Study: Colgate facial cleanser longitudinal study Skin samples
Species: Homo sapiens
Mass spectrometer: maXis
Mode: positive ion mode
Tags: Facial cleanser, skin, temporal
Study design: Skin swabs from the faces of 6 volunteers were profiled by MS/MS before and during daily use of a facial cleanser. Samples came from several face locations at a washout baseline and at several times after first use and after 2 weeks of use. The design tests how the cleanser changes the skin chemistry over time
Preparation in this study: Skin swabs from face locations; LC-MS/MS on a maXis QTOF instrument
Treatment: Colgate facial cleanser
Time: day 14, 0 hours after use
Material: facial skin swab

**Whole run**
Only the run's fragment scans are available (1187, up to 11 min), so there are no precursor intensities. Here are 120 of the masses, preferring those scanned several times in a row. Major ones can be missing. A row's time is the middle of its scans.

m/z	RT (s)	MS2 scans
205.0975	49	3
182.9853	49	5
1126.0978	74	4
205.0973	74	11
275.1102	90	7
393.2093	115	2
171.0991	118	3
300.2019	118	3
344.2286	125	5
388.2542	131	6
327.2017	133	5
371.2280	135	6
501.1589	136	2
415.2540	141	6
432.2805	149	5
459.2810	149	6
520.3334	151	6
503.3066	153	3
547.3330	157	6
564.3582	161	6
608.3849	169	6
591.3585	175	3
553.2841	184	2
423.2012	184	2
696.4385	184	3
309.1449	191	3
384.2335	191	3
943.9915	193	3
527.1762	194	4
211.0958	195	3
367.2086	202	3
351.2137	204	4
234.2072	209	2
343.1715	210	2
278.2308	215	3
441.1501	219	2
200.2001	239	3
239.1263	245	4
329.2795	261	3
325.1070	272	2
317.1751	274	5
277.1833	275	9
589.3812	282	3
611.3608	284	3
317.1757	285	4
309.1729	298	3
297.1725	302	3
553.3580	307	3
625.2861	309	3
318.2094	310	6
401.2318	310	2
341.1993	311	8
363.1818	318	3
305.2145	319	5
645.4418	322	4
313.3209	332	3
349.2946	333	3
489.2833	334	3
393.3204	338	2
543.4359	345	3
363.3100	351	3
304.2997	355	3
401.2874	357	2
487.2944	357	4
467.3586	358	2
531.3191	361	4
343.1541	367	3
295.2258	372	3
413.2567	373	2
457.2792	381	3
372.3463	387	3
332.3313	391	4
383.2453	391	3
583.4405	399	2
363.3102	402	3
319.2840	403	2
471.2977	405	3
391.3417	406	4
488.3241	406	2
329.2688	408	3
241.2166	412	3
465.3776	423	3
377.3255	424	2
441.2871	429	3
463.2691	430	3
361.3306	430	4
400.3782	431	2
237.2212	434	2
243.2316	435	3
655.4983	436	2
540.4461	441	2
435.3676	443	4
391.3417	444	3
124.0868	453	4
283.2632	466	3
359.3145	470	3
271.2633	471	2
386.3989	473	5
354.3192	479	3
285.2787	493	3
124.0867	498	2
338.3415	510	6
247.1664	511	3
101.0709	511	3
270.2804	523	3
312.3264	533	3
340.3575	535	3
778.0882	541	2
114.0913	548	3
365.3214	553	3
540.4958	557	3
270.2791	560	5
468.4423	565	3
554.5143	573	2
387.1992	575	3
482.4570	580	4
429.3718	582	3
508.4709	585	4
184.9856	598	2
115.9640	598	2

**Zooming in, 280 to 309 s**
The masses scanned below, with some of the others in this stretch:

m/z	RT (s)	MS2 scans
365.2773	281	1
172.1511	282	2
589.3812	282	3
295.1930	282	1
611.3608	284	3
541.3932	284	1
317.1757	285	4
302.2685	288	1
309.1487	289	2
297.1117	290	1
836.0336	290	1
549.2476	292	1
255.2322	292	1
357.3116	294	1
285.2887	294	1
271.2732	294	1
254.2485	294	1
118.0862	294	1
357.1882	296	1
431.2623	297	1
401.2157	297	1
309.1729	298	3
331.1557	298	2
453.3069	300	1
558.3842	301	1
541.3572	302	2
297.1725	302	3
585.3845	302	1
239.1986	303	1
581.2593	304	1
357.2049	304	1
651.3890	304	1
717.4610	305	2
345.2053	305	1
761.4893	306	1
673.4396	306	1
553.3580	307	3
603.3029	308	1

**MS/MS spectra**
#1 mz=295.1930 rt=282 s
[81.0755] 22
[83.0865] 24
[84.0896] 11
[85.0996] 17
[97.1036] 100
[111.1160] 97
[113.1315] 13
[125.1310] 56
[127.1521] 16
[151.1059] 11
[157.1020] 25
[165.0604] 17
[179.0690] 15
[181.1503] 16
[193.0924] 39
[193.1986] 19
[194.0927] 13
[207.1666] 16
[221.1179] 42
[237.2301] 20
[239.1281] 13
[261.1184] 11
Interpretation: Ion C14H31O4S+, likely [M+H]+ of C14H30O4S; structure open. Much of the strong signal is not assigned to this ion.

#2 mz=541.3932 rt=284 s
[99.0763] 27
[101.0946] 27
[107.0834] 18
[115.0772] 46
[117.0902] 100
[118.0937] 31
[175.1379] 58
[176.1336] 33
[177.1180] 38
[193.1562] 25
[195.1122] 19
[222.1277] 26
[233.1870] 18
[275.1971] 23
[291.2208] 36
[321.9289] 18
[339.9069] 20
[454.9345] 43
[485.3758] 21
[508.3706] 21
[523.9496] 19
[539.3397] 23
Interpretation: Likely PPG (9), CC(O)COC(C)COC(C)COC(C)COC(C)COC(C)COC(C)COC(C)COC(C)CO (C27H56O10, [M+H]+). Much of the strong signal is not assigned to this ion.

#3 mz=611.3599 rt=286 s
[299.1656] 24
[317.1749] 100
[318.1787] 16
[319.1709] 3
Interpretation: Elutes with scan 1, and the two masses fit one molecule, C14H30O4S, as [M+H]+ there and [2M+Na]+ here. The ion is then C28H60NaO8S2+.

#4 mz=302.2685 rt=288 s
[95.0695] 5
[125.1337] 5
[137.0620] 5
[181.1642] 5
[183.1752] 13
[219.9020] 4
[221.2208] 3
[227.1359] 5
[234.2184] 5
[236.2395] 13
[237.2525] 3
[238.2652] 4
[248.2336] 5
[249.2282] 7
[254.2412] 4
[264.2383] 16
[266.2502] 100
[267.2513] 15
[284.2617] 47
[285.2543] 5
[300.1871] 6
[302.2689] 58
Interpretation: Tentative composition C17H36NO3+. A better scan would help confirm this.

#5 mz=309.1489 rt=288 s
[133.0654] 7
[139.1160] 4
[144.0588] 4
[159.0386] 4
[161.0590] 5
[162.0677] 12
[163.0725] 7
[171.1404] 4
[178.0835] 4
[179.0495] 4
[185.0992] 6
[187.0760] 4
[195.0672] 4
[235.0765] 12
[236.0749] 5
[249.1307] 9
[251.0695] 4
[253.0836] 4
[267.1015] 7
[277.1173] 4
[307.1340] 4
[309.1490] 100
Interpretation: Ion formula C20H21O3+; adduct and structure open. A better scan would help confirm this.

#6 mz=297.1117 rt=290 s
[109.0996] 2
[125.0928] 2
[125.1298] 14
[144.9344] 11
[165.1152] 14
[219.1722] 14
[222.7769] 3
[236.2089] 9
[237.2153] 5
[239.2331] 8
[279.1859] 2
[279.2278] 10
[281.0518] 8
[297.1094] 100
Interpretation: Tentative composition C18H17O4+. The call may need more than this one scan.

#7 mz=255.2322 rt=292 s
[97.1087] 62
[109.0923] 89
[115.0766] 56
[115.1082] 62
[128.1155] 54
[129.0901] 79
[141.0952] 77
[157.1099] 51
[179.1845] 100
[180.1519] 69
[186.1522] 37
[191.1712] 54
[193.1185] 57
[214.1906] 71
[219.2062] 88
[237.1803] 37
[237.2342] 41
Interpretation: Ion formula C16H31O2+; adduct and structure open. A better scan would help confirm this.

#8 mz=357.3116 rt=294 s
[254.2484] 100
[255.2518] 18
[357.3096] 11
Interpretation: Tentatively carboxymethyl-dimethyl-[3-(tridecanoylamino)propyl]azanium, CCCCCCCCCCCCC(=O)NCCC[N+](C)(C)CC(=O)[O-] or a related isomer (C20H40N2O3, [M+H]+). Confidence 0.51.
Peak formulas, by exact mass: 357.3096 precursor; 254.2484 C16H32NO+

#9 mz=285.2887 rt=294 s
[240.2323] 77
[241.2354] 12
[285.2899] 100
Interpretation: Tentatively N-[3-(Dimethylamino)propyl]dodecanamide, CCCCCCCCCCCC(=O)NCCCN(C)C or a related isomer (C17H36N2O, [M+H]+). Confidence 0.54.
Peak formulas, by exact mass: 285.2899 precursor; 240.2323 C15H30NO+ (C2H7N lost)

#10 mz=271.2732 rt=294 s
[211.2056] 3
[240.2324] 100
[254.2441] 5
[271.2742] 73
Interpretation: Ion C16H35N2O+, likely [M+H]+ of C16H34N2O; structure open. Confidence 0.99.
Peak formulas, by exact mass: 271.2742 precursor; 240.2324 C15H30NO+ (CH5N lost)

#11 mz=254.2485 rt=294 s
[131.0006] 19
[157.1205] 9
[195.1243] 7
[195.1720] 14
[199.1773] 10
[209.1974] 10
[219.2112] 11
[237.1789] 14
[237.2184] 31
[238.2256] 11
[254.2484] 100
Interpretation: Elutes with scan 10, and together they fit one molecule, C16H34N2O, as [M+H]+ there and [M+H-NH3]+ here. The ion is then C16H32NO+.

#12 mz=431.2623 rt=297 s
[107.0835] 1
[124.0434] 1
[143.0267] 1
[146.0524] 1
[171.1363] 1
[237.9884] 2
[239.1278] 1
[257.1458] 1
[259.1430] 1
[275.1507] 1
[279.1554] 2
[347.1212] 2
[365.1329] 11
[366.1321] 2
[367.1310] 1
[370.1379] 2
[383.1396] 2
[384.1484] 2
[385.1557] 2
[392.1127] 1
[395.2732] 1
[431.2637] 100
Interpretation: Ion formula C20H40NaO8+; adduct and structure open. Another ion of the same compound would help confirm this.

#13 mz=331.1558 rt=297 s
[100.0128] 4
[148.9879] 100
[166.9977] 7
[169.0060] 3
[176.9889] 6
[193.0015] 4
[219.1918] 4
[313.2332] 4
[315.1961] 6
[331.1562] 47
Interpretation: Ion C14H28NaO5S+, likely [M+Na]+ of C14H28O5S; structure open. A better scan would help confirm this. Confidence 0.83.
Peak formulas, by exact mass: 331.1562 precursor; 148.9879 C2H6NaO4S+

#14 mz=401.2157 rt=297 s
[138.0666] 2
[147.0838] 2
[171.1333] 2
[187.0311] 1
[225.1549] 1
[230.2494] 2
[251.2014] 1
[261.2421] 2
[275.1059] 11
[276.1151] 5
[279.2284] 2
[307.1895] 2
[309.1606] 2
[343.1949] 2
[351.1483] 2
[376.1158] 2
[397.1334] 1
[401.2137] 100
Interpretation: Ion formula C18H34NaO8+; adduct and structure open. A better scan would help confirm this.

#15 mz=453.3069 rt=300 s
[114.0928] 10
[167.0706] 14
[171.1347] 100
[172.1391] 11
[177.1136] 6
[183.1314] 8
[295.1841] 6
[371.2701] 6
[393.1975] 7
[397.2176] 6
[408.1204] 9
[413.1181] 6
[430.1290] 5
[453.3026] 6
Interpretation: Tentative composition C22H45O9+. A better scan would help confirm this. Much of the strong signal is not assigned to this ion.

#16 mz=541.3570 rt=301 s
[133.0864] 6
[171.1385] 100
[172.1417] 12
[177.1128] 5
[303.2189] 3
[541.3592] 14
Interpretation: Tentatively CCCCCCCC(=O)OCCOCCOCCOCCOCCOCCOCCOCCOCCO (C26H52O11, [M+H]+). Confidence 0.52.
Peak formulas, by exact mass: 541.3592 precursor; 177.1128 C8H17O4+; 171.1385 C10H19O2+; 133.0864 C6H13O3+
Candidates for C26H52O11 [M+H]+, with the chance of each: CCCCCCCC(=O)OCCOCCOCCOCCOCCOCCOCCOCCOCCO, p=52%; CCCCC(CC)C(=O)OCCOCCOCCOCCOCCOCCOCCOCCOCCO, p=14%; something else, p=34%

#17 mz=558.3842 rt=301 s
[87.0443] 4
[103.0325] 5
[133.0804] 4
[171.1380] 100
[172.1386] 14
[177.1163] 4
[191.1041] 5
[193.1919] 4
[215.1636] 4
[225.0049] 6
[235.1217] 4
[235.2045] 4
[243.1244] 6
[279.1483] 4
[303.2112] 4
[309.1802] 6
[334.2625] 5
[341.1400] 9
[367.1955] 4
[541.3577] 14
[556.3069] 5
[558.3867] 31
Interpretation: Comes out with scan 16, and the two masses fit one molecule, C26H52O11, as [M+H]+ there and [M+NH4]+ here. That would make the ion C26H56NO11+.
Peak formulas, by exact mass: 558.3867 precursor; 541.3577 C26H53O11+ (NH3 lost); 303.2112 C23H27+; 171.1380 C10H19O2+
Candidates for C26H52O11 [M+NH4]+, with the chance of each: CCCCC(CC)C(=O)OCCOCCOCCOCCOCCOCCOCCOCCOCCO, p=5%; CCCCCCCC(=O)OCCOCCOCCOCCOCCOCCOCCOCCOCCO, p=5%; something else, p=90%

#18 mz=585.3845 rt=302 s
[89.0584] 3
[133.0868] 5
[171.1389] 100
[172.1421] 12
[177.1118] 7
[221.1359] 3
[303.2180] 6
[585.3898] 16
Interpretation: Tentatively CCCCCCCC(=O)OCCOCCOCCOCCOCCOCCOCCOCCOCCOCCO (C28H56O12, [M+H]+). Confidence 0.55.
Peak formulas, by exact mass: 585.3898 precursor; 303.2180 C16H31O5+; 177.1118 C8H17O4+; 171.1389 C10H19O2+; 133.0868 C6H13O3+
Candidates for C28H56O12 [M+H]+, with the chance of each: CCCCCCCC(=O)OCCOCCOCCOCCOCCOCCOCCOCCOCCOCCO, p=55%; CCCCC(CC)C(=O)OCCOCCOCCOCCOCCOCCOCCOCCOCCOCCO, p=11%; something else, p=34%

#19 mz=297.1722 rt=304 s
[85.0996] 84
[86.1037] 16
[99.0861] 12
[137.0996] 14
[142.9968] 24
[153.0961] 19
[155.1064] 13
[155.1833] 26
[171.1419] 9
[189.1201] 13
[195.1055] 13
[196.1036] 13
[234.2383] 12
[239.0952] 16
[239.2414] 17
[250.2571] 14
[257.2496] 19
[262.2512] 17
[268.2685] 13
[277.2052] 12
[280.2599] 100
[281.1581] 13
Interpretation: No confident match or formula.

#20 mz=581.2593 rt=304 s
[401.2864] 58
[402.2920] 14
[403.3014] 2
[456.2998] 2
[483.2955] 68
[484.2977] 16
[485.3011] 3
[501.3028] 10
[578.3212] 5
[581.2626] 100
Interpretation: Tentative composition C24H46NaO12S+. Confidence 0.74.
Peak formulas, by exact mass: 581.2626 precursor; 501.3028 C24H46NaO9+ (SO3 lost); 483.2955 C24H44NaO8+ (H2O4S lost)

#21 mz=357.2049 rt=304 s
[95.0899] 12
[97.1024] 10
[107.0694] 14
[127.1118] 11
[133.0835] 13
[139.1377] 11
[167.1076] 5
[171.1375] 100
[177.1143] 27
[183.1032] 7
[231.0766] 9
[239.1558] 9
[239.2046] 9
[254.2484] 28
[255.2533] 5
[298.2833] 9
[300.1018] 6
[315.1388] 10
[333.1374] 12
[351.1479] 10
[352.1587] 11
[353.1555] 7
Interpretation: Tentative composition C20H30NaO4+. Another ion of the same compound would help confirm this. Confidence 0.60.
Peak formulas, by exact mass: 171.1375 C10H19O2+; 167.1076 C10H15O2+; 127.1118 C8H15O+; 107.0694 C4H11O3+; 97.1024 C7H13+

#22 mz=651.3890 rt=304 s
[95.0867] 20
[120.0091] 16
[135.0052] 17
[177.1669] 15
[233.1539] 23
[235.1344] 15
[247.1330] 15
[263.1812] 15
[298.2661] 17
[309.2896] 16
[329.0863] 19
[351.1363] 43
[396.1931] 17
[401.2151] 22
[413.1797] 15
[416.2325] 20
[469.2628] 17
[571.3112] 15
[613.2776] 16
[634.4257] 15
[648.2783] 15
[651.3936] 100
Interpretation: Tentative composition C30H60NaO13+. Another ion of the same compound would help confirm this.

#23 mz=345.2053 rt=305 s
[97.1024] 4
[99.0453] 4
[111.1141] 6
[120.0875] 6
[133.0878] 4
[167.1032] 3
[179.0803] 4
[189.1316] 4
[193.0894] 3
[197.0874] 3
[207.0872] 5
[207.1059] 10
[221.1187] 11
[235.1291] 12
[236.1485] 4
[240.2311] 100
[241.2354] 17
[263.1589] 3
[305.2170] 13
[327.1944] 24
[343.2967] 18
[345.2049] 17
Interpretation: Tentative composition C21H29O4+. Much of the strong signal is not assigned to this ion.

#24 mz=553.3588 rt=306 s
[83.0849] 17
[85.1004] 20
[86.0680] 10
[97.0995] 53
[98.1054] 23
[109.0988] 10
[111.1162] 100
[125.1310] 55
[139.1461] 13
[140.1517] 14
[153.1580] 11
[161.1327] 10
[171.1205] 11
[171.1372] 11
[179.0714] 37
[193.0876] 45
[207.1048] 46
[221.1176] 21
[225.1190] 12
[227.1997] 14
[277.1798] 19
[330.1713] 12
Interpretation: By mass alone: 161.1327 C12H17+, 125.1310 C9H17+, 111.1162 C8H15+, 85.1004 C6H13+, 83.0849 C6H11+.

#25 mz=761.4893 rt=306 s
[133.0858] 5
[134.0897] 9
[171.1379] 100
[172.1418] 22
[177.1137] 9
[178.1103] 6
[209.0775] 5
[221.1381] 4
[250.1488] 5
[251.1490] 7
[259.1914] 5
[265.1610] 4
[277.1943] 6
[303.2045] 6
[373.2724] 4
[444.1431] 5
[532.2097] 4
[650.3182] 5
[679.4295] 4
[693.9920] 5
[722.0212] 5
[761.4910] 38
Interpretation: Tentatively CCCCCCCC(=O)OCCOCCOCCOCCOCCOCCOCCOCCOCCOCCOCCOCCOCCOCCO (C36H72O16, [M+H]+). Confidence 0.64. Class: Fatty Acyls. A better scan would help confirm this.
Peak formulas, by exact mass: 761.4910 precursor; 679.4295 C34H63O13+; 277.1943 C21H25+; 259.1914 C14H27O4+; 251.1490 C11H23O6+; 221.1381 C10H21O5+; 171.1379 C10H19O2+; 133.0858 C6H13O3+
Candidates for C36H72O16 [M+H]+, with the chance of each: CCCCCCCC(=O)OCCOCCOCCOCCOCCOCCOCCOCCOCCOCCOCCOCCOCCOCCO, p=64%; CCCCC(CC)C(=O)OCCOCCOCCOCCOCCOCCOCCOCCOCCOCCOCCOCCOCCOCCO, p=5%; something else, p=31%

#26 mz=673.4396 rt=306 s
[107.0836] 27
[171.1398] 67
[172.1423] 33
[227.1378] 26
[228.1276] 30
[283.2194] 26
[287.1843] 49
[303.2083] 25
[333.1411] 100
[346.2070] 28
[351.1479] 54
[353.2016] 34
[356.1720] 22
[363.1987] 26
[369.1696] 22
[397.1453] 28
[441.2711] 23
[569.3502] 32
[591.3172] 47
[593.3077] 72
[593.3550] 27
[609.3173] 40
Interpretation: Tentative composition C32H65O14+. A better scan would help confirm this. Much of the strong signal is not assigned to this ion.

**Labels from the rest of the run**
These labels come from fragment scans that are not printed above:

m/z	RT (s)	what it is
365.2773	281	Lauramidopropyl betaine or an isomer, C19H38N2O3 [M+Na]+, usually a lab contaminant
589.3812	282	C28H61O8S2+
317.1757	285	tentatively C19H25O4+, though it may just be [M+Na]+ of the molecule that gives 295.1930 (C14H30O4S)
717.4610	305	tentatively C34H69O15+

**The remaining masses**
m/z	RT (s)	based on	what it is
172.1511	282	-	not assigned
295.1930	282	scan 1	probably C14H30O4S [M+H]+ (the spectrum may be mixed)
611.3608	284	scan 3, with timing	probably [2M+Na]+ of the molecule that gives 295.1930 (C14H30O4S)
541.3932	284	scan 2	likely PPG (9), C27H56O10 [M+H]+ (the spectrum may be mixed), usually a lab contaminant
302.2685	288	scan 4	tentatively C17H36NO3+
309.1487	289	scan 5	probably C20H21O3+
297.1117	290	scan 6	tentatively C18H17O4+
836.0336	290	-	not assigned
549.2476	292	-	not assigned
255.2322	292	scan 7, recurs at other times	probably C16H31O2+ (perhaps background, or a peak's tail)
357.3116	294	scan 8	tentatively carboxymethyl-dimethyl-[3-(tridecanoylamino)propyl]azanium or an isomer, C20H40N2O3 [M+H]+, usually a lab contaminant
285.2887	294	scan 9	tentatively N-[3-(Dimethylamino)propyl]dodecanamide or an isomer, C17H36N2O [M+H]+, usually a lab contaminant
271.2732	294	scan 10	probably C16H34N2O [M+H]+
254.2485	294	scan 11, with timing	probably [M+H-NH3]+ of the molecule that gives 271.2732 (C16H34N2O)
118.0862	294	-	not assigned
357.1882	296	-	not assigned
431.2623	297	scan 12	probably C20H40NaO8+
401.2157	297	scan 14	probably C18H34NaO8+
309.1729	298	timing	probably [M+H]+ of the molecule that gives 331.1557 (C14H28O5S)
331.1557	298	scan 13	probably C14H28O5S [M+Na]+
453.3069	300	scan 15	tentatively C22H45O9+ (the spectrum may be mixed)
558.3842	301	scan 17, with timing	probably [M+NH4]+ of the molecule that gives 541.3572 (tentatively CCCCCCCC(=O)OCCOCCOCCOCCOCCOCCOCCOCCOCCO), usually a lab contaminant
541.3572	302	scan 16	tentatively CCCCCCCC(=O)OCCOCCOCCOCCOCCOCCOCCOCCOCCO, C26H52O11 [M+H]+, usually a lab contaminant
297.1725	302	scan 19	not assigned
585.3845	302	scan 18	tentatively CCCCCCCC(=O)OCCOCCOCCOCCOCCOCCOCCOCCOCCOCCO, C28H56O12 [M+H]+, usually a lab contaminant
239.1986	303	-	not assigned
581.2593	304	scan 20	tentatively C24H46NaO12S+
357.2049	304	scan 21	tentatively C20H30NaO4+
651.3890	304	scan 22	tentatively C30H60NaO13+
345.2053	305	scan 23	tentatively C21H29O4+ (the spectrum may be mixed)
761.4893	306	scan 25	tentatively CCCCCCCC(=O)OCCOCCOCCOCCOCCOCCOCCOCCOCCOCCOCCOCCOCCOCCO, C36H72O16 [M+H]+, usually a lab contaminant
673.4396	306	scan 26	tentatively C32H65O14+ (the spectrum may be mixed)
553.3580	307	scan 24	not assigned
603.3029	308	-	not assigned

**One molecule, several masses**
- At 282 s, 2 masses probably come from one molecule, C14H30O4S: 295.1930 [M+H]+ and 611.3608 [2M+Na]+.
- At 294 s, 2 masses probably come from one molecule, C16H34N2O: 271.2732 [M+H]+ and 254.2485 [M+H-NH3]+.
- At 298 s, 2 masses probably come from one molecule, C14H28O5S: 331.1557 [M+Na]+ and 309.1729 [M+H]+.
- At 302 s, 2 masses probably come from one molecule, tentatively CCCCCCCC(=O)OCCOCCOCCOCCOCCOCCOCCOCCOCCO (C26H52O11), usually a lab contaminant: 541.3572 [M+H]+ and 558.3842 [M+NH4]+.